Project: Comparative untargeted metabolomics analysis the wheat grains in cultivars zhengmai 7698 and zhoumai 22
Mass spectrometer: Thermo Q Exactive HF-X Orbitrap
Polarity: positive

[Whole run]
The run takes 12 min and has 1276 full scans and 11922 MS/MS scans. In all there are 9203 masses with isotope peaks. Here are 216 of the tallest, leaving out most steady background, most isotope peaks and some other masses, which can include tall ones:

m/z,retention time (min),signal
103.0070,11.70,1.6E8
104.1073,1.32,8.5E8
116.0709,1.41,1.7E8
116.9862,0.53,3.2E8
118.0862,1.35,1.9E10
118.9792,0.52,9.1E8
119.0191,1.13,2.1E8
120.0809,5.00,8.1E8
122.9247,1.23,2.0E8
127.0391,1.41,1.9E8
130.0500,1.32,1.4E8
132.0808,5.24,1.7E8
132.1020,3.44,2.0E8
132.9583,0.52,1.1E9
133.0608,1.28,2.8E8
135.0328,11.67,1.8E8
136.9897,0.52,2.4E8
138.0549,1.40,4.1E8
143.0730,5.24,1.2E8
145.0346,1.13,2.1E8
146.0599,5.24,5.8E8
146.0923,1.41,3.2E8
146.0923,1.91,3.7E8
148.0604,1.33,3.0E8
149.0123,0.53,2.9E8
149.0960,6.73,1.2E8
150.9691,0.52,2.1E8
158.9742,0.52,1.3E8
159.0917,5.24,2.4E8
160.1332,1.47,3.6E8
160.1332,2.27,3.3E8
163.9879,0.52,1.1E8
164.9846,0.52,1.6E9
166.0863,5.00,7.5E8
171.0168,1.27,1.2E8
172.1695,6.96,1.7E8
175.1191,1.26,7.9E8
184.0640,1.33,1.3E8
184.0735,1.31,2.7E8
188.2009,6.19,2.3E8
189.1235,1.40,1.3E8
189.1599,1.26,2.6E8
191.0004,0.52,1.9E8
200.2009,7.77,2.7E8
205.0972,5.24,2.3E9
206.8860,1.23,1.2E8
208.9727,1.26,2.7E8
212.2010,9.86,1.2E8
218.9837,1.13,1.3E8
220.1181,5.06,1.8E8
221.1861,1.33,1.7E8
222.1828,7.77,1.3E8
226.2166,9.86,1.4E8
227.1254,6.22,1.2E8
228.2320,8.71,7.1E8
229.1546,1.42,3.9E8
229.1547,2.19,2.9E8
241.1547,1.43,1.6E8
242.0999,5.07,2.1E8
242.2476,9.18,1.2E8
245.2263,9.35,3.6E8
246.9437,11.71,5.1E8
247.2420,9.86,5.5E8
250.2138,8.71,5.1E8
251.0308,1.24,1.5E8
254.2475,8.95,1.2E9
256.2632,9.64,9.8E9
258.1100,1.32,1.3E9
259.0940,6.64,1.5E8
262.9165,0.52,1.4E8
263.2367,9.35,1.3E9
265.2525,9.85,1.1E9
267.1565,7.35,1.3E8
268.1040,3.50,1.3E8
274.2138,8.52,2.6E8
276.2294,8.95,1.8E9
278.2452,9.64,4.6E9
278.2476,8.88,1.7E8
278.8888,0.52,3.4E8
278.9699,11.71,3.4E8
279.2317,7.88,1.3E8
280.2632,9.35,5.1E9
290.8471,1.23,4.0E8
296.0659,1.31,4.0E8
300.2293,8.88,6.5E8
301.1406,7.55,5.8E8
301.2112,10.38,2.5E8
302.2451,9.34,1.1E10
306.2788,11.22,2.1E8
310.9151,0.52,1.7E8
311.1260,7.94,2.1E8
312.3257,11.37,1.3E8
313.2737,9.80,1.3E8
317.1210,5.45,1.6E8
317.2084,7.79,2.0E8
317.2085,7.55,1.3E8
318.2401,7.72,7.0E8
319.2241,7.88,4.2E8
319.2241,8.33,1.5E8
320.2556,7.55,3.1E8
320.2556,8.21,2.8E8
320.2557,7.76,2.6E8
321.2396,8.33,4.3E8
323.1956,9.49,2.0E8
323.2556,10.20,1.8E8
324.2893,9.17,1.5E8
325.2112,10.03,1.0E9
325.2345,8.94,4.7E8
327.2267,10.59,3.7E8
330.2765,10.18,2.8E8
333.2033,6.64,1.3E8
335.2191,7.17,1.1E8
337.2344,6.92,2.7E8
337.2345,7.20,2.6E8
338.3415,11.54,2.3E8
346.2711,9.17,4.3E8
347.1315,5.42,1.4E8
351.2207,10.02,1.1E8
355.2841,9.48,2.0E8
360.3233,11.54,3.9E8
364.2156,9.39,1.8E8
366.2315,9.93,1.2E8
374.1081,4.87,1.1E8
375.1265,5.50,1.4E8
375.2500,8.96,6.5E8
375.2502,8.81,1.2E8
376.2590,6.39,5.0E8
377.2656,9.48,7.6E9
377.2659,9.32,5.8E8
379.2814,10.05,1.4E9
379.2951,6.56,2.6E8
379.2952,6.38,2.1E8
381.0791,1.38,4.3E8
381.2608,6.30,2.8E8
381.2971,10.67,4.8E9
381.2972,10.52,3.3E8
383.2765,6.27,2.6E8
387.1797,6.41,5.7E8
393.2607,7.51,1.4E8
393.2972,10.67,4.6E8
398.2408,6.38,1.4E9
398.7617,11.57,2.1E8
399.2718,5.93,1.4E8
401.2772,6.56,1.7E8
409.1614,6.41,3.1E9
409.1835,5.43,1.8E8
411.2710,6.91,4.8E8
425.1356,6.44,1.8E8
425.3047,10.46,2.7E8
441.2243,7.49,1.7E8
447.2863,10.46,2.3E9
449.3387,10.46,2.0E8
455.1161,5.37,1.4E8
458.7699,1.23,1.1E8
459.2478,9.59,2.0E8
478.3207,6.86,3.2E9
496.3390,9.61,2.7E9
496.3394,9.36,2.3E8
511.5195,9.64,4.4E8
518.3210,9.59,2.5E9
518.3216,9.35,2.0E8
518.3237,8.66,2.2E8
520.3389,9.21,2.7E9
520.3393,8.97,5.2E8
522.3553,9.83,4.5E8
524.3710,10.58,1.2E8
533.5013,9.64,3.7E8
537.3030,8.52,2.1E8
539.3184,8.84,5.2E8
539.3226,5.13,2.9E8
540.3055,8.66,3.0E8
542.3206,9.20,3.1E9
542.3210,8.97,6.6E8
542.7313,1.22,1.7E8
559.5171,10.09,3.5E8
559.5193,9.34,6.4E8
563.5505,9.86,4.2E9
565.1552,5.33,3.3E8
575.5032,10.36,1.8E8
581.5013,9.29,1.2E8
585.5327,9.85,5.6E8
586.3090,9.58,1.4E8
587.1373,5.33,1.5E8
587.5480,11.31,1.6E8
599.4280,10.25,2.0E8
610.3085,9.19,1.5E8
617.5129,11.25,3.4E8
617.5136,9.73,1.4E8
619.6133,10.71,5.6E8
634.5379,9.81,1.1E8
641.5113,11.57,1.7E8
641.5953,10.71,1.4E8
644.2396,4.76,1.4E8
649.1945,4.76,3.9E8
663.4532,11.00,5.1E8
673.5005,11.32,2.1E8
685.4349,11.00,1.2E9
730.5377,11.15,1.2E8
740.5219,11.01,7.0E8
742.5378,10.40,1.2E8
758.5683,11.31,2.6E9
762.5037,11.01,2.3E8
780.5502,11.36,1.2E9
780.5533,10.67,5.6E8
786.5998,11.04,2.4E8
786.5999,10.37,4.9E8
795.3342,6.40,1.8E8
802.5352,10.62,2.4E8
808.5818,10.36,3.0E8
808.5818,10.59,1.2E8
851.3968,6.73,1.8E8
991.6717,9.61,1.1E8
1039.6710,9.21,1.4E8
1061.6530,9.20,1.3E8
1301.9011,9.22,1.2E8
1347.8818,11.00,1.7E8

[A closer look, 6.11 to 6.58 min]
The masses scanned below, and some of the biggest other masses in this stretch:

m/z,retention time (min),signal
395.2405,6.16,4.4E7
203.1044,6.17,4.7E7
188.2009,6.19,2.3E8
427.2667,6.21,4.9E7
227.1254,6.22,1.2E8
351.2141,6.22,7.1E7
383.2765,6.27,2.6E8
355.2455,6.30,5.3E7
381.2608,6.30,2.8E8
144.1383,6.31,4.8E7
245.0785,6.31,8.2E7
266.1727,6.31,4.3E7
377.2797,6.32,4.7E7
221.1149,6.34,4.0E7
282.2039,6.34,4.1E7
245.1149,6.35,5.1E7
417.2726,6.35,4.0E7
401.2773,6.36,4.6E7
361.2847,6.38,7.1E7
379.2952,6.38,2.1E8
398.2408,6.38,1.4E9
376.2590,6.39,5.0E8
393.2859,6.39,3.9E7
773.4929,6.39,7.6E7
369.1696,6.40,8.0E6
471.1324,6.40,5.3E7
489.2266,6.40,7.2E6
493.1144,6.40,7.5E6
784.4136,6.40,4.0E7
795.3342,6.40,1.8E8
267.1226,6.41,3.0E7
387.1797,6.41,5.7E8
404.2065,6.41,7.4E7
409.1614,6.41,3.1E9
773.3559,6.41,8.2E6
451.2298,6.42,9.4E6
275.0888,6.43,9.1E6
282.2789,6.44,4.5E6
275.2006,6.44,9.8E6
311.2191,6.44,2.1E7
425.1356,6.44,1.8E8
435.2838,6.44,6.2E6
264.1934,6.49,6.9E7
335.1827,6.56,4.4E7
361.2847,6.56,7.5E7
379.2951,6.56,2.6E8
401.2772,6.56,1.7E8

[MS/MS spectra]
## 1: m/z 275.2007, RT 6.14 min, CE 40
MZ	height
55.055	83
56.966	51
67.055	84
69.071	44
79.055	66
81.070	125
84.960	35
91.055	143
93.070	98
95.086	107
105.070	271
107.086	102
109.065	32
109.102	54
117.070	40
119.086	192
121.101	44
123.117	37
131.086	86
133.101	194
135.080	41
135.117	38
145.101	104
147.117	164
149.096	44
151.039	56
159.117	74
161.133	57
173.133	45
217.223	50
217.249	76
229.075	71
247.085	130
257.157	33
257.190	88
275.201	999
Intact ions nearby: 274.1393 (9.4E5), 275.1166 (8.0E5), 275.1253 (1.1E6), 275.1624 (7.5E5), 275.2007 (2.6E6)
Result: Ion formula C18H27O2+; adduct and structure open. Class: Fatty Acyls.
Fragment ions:
  m/z 55.055 C4H7+
  m/z 67.055 C5H7+
  m/z 69.071 C5H9+
  m/z 79.055 C6H7+
  m/z 81.070 C6H9+
  m/z 91.055 C7H7+
  m/z 93.070 C7H9+
  m/z 95.086 C7H11+
  m/z 105.070 C8H9+
  m/z 107.086 C8H11+
  m/z 109.065 C7H9O+
  m/z 109.102 C8H13+
  m/z 117.070 C9H9+
  m/z 119.086 C9H11+
  m/z 121.101 C9H13+
  m/z 123.117 C9H15+
  m/z 131.086 C10H11+
  m/z 133.101 C10H13+
  m/z 135.080 C9H11O+
  m/z 135.117 C10H15+
  m/z 145.101 C11H13+
  m/z 147.117 C11H15+
  m/z 149.096 C10H13O+
  m/z 159.117 C12H15+
  m/z 161.133 C12H17+
  m/z 173.133 C13H17+
  m/z 257.190 C18H25O+ (H2O lost)
  m/z 275.201 C18H27O2+ precursor

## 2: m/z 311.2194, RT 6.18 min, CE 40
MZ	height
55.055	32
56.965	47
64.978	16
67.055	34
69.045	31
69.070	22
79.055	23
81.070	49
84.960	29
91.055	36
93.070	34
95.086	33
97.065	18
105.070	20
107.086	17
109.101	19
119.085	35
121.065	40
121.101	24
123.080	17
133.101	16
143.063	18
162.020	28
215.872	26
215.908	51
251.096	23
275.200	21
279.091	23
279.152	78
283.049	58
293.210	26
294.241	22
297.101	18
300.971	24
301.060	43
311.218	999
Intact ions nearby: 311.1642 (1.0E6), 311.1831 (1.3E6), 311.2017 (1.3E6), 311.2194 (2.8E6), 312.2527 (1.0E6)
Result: Losses from the precursor: H2O to 293.210. Small ions: 109.101 C8H13+, 107.086 C8H11+, 105.070 C8H9+, 97.065 C6H9O+, 95.086 C7H11+, 93.070 C7H9+, 91.055 C7H7+, 81.070 C6H9+, 79.055 C6H7+, 69.070 C5H9+, 69.045 C3H5N2+, 67.055 C5H7+, 55.055 C4H7+. Possible markers: 91.055 (benzyl or tropylium). The spectrum may be mixed.

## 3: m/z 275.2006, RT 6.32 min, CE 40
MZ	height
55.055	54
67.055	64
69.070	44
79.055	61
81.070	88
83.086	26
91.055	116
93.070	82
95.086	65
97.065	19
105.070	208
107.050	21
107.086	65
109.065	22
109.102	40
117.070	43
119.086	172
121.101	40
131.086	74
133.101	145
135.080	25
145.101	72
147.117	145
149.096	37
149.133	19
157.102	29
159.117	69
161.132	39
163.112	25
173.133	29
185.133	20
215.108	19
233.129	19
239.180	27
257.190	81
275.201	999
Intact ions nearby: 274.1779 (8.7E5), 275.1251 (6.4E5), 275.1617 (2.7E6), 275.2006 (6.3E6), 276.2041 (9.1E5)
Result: Ion formula C18H27O2+; adduct and structure open. Class: Fatty Acyls.
Fragment ions:
  m/z 55.055 C4H7+
  m/z 67.055 C5H7+
  m/z 69.070 C5H9+
  m/z 79.055 C6H7+
  m/z 81.070 C6H9+
  m/z 83.086 C6H11+
  m/z 91.055 C7H7+
  m/z 93.070 C7H9+
  m/z 95.086 C7H11+
  m/z 97.065 C6H9O+
  m/z 105.070 C8H9+
  m/z 107.050 C7H7O+
  m/z 107.086 C8H11+
  m/z 109.065 C7H9O+
  m/z 109.102 C8H13+
  m/z 117.070 C9H9+
  m/z 119.086 C9H11+
  m/z 121.101 C9H13+
  m/z 131.086 C10H11+
  m/z 133.101 C10H13+
  m/z 135.080 C9H11O+
  m/z 145.101 C11H13+
  m/z 147.117 C11H15+
  m/z 149.096 C10H13O+
  m/z 149.133 C11H17+
  m/z 157.102 C12H13+
  m/z 159.117 C12H15+
  m/z 161.132 C12H17+
  m/z 163.112 C11H15O+
  m/z 173.133 C13H17+
  m/z 185.133 C14H17+ (C4H10O2 lost)
  m/z 239.180 C18H23+ (2 H2O lost)
  m/z 257.190 C18H25O+ (H2O lost)
  m/z 275.201 C18H27O2+ precursor

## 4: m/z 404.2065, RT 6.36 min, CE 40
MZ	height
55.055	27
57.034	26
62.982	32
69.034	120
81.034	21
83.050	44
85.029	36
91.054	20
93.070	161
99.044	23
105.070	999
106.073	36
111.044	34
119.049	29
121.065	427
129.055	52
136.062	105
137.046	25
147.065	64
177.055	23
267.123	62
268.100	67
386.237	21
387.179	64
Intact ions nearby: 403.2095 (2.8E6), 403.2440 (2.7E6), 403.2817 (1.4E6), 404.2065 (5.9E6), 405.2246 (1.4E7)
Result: Ion formula C22H30NO6+; adduct and structure open.
Fragment ions:
  m/z 69.034 C4H5O+
  m/z 83.050 C5H7O+
  m/z 93.070 C7H9+
  m/z 105.070 C8H9+
  m/z 121.065 C8H9O+
  m/z 129.055 C6H9O3+
  m/z 147.065 C6H11O4+
  m/z 267.123 C14H19O5+

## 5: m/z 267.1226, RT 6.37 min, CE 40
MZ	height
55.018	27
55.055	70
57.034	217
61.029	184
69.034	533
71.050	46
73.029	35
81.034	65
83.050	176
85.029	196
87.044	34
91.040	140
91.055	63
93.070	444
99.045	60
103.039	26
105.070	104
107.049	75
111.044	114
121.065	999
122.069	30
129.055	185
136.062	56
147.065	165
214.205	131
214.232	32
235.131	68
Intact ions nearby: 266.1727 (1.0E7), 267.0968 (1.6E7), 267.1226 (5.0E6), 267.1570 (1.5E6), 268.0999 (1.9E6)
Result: Ion formula C14H19O5+; adduct and structure open.
Fragment ions:
  m/z 55.055 C4H7+
  m/z 57.034 C3H5O+
  m/z 61.029 C2H5O2+
  m/z 69.034 C4H5O+
  m/z 71.050 C4H7O+
  m/z 81.034 C5H5O+
  m/z 83.050 C5H7O+
  m/z 85.029 C4H5O2+
  m/z 91.040 C3H7O3+
  m/z 91.055 C7H7+
  m/z 93.070 C7H9+
  m/z 99.045 C5H7O2+
  m/z 105.070 C8H9+
  m/z 107.049 C7H7O+
  m/z 111.044 C6H7O2+
  m/z 121.065 C8H9O+
  m/z 129.055 C6H9O3+
  m/z 147.065 C6H11O4+
Candidates for C14H20O6 [M+H-H2O]+, with the chance of each:
  Cc1ccc(C2OC(CO)C(O)C(C(O)CO)O2)cc1 (6%)
  Cc1ccc(C2OCC(O)C(C(O)C(O)CO)O2)cc1 (6%)
  something else (88%)

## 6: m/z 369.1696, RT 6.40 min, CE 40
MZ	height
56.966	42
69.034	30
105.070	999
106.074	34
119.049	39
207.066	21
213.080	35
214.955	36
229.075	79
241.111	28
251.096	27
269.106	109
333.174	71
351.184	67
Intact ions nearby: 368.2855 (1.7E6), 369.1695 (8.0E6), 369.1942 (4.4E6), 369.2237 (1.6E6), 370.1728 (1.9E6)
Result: Ion formula C22H25O5+; adduct and structure open. This ion alone may not settle the call.
Fragment ions:
  m/z 105.070 C8H9+

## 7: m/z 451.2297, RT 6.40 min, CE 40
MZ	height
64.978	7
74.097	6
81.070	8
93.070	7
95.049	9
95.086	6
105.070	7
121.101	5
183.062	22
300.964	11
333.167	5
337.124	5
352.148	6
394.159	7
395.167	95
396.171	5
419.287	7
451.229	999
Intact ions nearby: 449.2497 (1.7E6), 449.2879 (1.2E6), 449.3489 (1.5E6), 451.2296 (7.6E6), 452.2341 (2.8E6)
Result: Losses from the precursor: C4H8 to 395.167. Small ions: 121.101 C9H13+, 105.070 C8H9+, 95.086 C7H11+, 95.049 C6H7O+, 93.070 C7H9+, 81.070 C6H9+, 74.097 C4H12N+.

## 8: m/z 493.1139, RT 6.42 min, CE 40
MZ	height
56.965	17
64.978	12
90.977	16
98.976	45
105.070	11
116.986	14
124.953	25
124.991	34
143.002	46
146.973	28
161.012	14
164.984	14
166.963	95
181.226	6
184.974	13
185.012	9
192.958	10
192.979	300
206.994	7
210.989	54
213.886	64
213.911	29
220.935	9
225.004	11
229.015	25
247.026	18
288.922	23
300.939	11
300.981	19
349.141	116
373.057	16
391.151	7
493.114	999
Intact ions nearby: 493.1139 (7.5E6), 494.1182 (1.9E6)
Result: Unassigned.

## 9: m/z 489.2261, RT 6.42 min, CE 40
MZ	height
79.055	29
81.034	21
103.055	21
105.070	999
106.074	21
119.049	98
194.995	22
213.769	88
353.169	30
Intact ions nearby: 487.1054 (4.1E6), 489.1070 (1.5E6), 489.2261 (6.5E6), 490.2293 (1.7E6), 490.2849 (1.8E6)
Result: Candidate ion formulas, none certain: C22H37N2O8S+, score 0.10. Small ions: 105.070 C8H9+.

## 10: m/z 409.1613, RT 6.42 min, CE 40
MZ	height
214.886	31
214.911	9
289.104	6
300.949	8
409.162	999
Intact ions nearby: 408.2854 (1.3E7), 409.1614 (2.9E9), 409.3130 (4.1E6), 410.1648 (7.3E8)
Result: Comes out with scan 4, and together they fit one molecule, C22H26O6, as [M+NH4]+ there and [M+Na]+ here. So this ion is probably C22H26NaO6+.

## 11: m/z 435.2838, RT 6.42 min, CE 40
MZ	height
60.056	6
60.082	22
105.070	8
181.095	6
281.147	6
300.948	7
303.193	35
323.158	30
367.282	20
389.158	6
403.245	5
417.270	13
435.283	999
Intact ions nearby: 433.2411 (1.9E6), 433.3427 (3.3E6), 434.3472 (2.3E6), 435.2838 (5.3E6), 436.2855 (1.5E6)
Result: Likely formula C22H40N2O5 ([M+Na]+, ion C22H40N2NaO5+). This ion alone may not settle the call.
Fragment ions:
  m/z 60.082 C3H10N+
  m/z 105.070 C8H9+
  m/z 181.095 C7H14N2NaO2+
  m/z 323.158 C14H24N2NaO5+
  m/z 367.282 C20H40NaO4+ (C2N2O lost)
  m/z 435.283 C22H40N2NaO5+ precursor

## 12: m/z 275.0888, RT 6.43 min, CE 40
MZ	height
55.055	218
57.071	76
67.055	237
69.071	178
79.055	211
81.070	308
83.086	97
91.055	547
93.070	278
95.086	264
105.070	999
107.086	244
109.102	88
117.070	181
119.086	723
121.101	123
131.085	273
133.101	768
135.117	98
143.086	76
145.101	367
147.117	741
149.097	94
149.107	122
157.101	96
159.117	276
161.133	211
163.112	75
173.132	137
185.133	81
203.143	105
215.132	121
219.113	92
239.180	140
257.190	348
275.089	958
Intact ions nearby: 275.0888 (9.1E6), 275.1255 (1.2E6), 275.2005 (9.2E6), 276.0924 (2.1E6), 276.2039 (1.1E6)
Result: Likely formula C13H16O5 ([M+Na]+, ion C13H16NaO5+). The spectrum may be mixed.
Fragment ions:
  m/z 55.055 C4H7+
  m/z 57.071 C4H9+
  m/z 67.055 C5H7+
  m/z 69.071 C5H9+
  m/z 79.055 C6H7+
  m/z 81.070 C6H9+
  m/z 83.086 C6H11+
  m/z 91.055 C7H7+
  m/z 93.070 C7H9+
  m/z 95.086 C7H11+
  m/z 105.070 C8H9+
  m/z 107.086 C8H11+
  m/z 109.102 C8H13+
  m/z 117.070 C9H9+
  m/z 119.086 C9H11+
  m/z 121.101 C9H13+
  m/z 131.085 C10H11+
  m/z 133.101 C10H13+
  m/z 135.117 C10H15+
  m/z 143.086 C11H11+
  m/z 145.101 C11H13+
  m/z 147.117 C11H15+
  m/z 149.097 C10H13O+
  m/z 157.101 C12H13+
  m/z 163.112 C11H15O+
  m/z 275.089 C13H16NaO5+ precursor

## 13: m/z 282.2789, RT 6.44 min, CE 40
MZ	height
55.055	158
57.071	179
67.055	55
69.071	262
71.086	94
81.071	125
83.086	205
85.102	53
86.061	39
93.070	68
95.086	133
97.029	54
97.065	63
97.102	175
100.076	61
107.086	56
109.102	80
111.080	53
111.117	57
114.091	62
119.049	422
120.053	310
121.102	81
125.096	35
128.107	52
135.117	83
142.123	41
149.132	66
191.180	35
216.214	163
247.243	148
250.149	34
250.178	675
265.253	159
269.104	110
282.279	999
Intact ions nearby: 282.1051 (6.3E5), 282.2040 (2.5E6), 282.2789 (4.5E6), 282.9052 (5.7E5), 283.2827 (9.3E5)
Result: Ion formula C18H36NO+; adduct and structure open. Class: Fatty Acyls.
Fragment ions:
  m/z 55.055 C4H7+
  m/z 57.071 C4H9+
  m/z 67.055 C5H7+
  m/z 69.071 C5H9+
  m/z 71.086 C5H11+
  m/z 81.071 C6H9+
  m/z 83.086 C6H11+
  m/z 85.102 C6H13+
  m/z 86.061 C4H8NO+
  m/z 93.070 C7H9+
  m/z 95.086 C7H11+
  m/z 97.065 C6H9O+
  m/z 97.102 C7H13+
  m/z 100.076 C5H10NO+
  m/z 107.086 C8H11+
  m/z 109.102 C8H13+
  m/z 111.080 C7H11O+
  m/z 111.117 C8H15+
  m/z 114.091 C6H12NO+
  m/z 121.102 C9H13+
  m/z 125.096 C8H13O+
  m/z 128.107 C7H14NO+
  m/z 135.117 C10H15+
  m/z 142.123 C8H16NO+
  m/z 149.132 C11H17+
  m/z 247.243 C18H31+ (H2O + NH3 lost)
  m/z 265.253 C18H33O+ (NH3 lost)
  m/z 282.279 C18H36NO+ precursor

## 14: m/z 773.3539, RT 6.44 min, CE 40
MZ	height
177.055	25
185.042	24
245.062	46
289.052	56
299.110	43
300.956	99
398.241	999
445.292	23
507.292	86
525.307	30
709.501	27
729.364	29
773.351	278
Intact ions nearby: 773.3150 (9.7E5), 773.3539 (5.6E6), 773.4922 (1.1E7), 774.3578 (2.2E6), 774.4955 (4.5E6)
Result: Best ion formula, uncertain: C44H53O12+. This ion alone may not settle the call. The spectrum may be mixed.

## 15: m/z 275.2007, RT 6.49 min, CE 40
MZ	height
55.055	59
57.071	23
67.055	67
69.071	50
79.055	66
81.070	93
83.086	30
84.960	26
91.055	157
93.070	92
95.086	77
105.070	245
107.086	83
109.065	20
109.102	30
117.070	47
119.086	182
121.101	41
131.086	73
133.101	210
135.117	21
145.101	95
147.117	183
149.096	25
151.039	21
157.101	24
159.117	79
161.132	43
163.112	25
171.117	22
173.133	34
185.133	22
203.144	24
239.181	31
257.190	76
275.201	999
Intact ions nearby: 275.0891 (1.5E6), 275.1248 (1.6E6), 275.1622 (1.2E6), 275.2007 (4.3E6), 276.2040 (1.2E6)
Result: Ion formula C18H27O2+; adduct and structure open. Class: Fatty Acyls.
Fragment ions:
  m/z 55.055 C4H7+
  m/z 57.071 C4H9+
  m/z 67.055 C5H7+
  m/z 69.071 C5H9+
  m/z 79.055 C6H7+
  m/z 81.070 C6H9+
  m/z 83.086 C6H11+
  m/z 91.055 C7H7+
  m/z 93.070 C7H9+
  m/z 95.086 C7H11+
  m/z 105.070 C8H9+
  m/z 107.086 C8H11+
  m/z 109.065 C7H9O+
  m/z 109.102 C8H13+
  m/z 117.070 C9H9+
  m/z 119.086 C9H11+
  m/z 121.101 C9H13+
  m/z 131.086 C10H11+
  m/z 133.101 C10H13+
  m/z 135.117 C10H15+
  m/z 145.101 C11H13+
  m/z 147.117 C11H15+
  m/z 149.096 C10H13O+
  m/z 157.101 C12H13+
  m/z 159.117 C12H15+
  m/z 161.132 C12H17+
  m/z 163.112 C11H15O+
  m/z 171.117 C13H15+
  m/z 173.133 C13H17+
  m/z 185.133 C14H17+ (C4H10O2 lost)
  m/z 203.144 C14H19O+ (C4H8O lost)
  m/z 239.181 C18H23+ (2 H2O lost)
  m/z 257.190 C18H25O+ (H2O lost)
  m/z 275.201 C18H27O2+ precursor

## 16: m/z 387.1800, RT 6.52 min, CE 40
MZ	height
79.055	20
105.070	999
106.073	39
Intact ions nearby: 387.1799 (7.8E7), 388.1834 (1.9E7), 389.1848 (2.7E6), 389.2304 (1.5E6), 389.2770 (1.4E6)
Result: Elutes with scan 4, and the two masses fit one molecule, C22H26O6, as [M+NH4]+ there and [M+H]+ here. Tentatively Cc1ccc(C2OC3COC(c4ccc(C)cc4)OC3C(C(O)CO)O2)cc1 (C22H26O6, [M+H]+).
Fragment ions:
  m/z 105.070 C8H9+
Candidates for C22H26O6 [M+H]+, with the chance of each:
  Cc1ccc(C2OC3COC(c4ccc(C)cc4)OC3C(C(O)CO)O2)cc1 (59%)
  something else (41%)

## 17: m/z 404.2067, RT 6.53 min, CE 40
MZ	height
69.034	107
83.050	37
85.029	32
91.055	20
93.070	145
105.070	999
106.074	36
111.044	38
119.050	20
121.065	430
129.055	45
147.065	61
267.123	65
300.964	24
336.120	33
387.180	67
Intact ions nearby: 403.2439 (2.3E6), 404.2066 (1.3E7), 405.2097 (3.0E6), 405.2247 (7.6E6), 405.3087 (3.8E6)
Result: Elutes with scan 16, and together they fit one molecule, C22H26O6, as [M+H]+ there and [M+NH4]+ here. That would make the ion C22H30NO6+.
Fragment ions:
  m/z 69.034 C4H5O+
  m/z 93.070 C7H9+
  m/z 105.070 C8H9+
  m/z 121.065 C8H9O+
  m/z 129.055 C6H9O3+
  m/z 147.065 C6H11O4+
  m/z 267.123 C14H19O5+
  m/z 387.180 C22H27O6+ (NH3 lost)
Candidates for C22H26O6 [M+NH4]+, with the chance of each:
  Cc1ccc(C2OC3COC(c4ccc(C)cc4)OC3C(C(O)CO)O2)cc1 (47%)
  Cc1ccc(C2OCC(C(O)C(O)C3COC(c4ccc(C)cc4)O3)O2)cc1 (9%)
  Cc1ccccc1C1OC2COC(c3ccccc3C)OC2C(C(O)CO)O1 (4%)
  Cc1ccc(C2OCC(C3OC(c4ccc(C)cc4)OC3C(O)CO)O2)cc1 (3%)
  something else (37%)

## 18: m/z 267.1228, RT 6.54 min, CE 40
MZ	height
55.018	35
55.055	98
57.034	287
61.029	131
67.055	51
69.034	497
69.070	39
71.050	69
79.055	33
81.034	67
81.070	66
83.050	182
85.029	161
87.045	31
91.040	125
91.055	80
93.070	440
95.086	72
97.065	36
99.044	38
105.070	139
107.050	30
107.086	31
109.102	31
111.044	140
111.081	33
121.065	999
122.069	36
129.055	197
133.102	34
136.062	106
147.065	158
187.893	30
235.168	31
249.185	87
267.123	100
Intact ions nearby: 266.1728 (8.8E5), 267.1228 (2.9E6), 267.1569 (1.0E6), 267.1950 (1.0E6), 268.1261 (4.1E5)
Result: Ion formula C14H19O5+; adduct and structure open.
Fragment ions:
  m/z 55.055 C4H7+
  m/z 57.034 C3H5O+
  m/z 61.029 C2H5O2+
  m/z 67.055 C5H7+
  m/z 69.034 C4H5O+
  m/z 71.050 C4H7O+
  m/z 81.034 C5H5O+
  m/z 81.070 C6H9+
  m/z 83.050 C5H7O+
  m/z 85.029 C4H5O2+
  m/z 91.040 C3H7O3+
  m/z 91.055 C7H7+
  m/z 93.070 C7H9+
  m/z 95.086 C7H11+
  m/z 105.070 C8H9+
  m/z 111.044 C6H7O2+
  m/z 121.065 C8H9O+
  m/z 129.055 C6H9O3+
  m/z 147.065 C6H11O4+
  m/z 267.123 C14H19O5+ precursor
Candidates for C14H20O6 [M+H-H2O]+, with the chance of each:
  Cc1ccc(C2OC(CO)C(O)C(C(O)CO)O2)cc1 (6%)
  Cc1ccc(C2OCC(O)C(C(O)C(O)CO)O2)cc1 (6%)
  something else (88%)

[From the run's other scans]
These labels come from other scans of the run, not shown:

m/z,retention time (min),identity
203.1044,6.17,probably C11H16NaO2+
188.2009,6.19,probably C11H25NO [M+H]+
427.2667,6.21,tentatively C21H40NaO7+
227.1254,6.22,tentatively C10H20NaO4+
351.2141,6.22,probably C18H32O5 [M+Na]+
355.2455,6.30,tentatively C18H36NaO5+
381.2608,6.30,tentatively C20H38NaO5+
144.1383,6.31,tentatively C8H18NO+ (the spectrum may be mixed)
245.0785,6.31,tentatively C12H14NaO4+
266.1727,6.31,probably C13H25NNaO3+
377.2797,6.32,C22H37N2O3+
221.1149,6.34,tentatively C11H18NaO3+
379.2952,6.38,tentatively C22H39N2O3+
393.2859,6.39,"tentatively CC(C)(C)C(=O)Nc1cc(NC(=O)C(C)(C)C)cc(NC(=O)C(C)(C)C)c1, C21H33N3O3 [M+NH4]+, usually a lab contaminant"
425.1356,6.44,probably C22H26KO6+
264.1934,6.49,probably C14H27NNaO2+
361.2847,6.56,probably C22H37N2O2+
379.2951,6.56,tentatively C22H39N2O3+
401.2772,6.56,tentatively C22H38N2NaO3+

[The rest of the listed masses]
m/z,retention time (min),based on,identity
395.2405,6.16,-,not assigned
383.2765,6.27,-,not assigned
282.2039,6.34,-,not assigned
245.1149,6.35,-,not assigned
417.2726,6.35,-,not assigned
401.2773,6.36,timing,probably [M+Na]+ of the molecule that gives 379.2952 (tentatively C22H38N2O3)
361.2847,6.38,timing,probably [M+H-H2O]+ of the molecule that gives 379.2952 (tentatively C22H38N2O3)
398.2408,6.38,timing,"probably [M+Na]+ of the molecule that gives 393.2859 (C21H33N3O3), usually a lab contaminant"
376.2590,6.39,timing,"probably [M+H]+ of the molecule that gives 393.2859 (C21H33N3O3), usually a lab contaminant"
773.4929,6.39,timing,"probably [2M+Na]+ of the molecule that gives 393.2859 (C21H33N3O3), usually a lab contaminant"
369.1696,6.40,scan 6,probably C22H25O5+
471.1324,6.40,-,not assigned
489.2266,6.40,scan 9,not assigned
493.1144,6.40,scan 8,not assigned
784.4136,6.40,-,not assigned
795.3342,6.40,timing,probably [2M+Na]+ of the molecule that gives 387.1797 (C22H26O6)
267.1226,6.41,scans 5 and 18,C14H19O5+
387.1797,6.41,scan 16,"tentatively Cc1ccc(C2OC3COC(c4ccc(C)cc4)OC3C(C(O)CO)O2)cc1, C22H26O6 [M+H]+"
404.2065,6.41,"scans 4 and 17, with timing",probably [M+NH4]+ of the molecule that gives 387.1797 (C22H26O6)
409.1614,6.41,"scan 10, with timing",probably [M+Na]+ of the molecule that gives 387.1797 (C22H26O6)
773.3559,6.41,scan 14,tentatively C44H53O12+ (the spectrum may be mixed)
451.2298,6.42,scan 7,not assigned
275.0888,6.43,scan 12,probably C13H16O5 [M+Na]+ (the spectrum may be mixed)
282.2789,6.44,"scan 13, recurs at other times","C18H36NO+ (perhaps background, or a peak's tail)"
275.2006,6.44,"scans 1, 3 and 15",C18H27O2+
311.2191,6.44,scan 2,not assigned
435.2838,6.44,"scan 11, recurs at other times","probably C22H40N2O5 [M+Na]+ (perhaps background, or a peak's tail)"
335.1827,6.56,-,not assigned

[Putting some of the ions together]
- At 6.38 min, 3 masses probably come from one molecule, C22H38N2O3: 379.2952 [M+H]+, 401.2773 [M+Na]+ and 361.2847 [M+H-H2O]+.
- At 6.39 min, 4 masses probably come from one molecule, tentatively CC(C)(C)C(=O)Nc1cc(NC(=O)C(C)(C)C)cc(NC(=O)C(C)(C)C)c1 (C21H33N3O3), usually a lab contaminant: 393.2859 [M+NH4]+, 376.2590 [M+H]+, 398.2408 [M+Na]+ and 773.4929 [2M+Na]+.
- At 6.41 min, 4 masses probably come from one molecule, tentatively Cc1ccc(C2OC3COC(c4ccc(C)cc4)OC3C(C(O)CO)O2)cc1 (C22H26O6): 387.1797 [M+H]+, 409.1614 [M+Na]+, 404.2065 [M+NH4]+ and 795.3342 [2M+Na]+.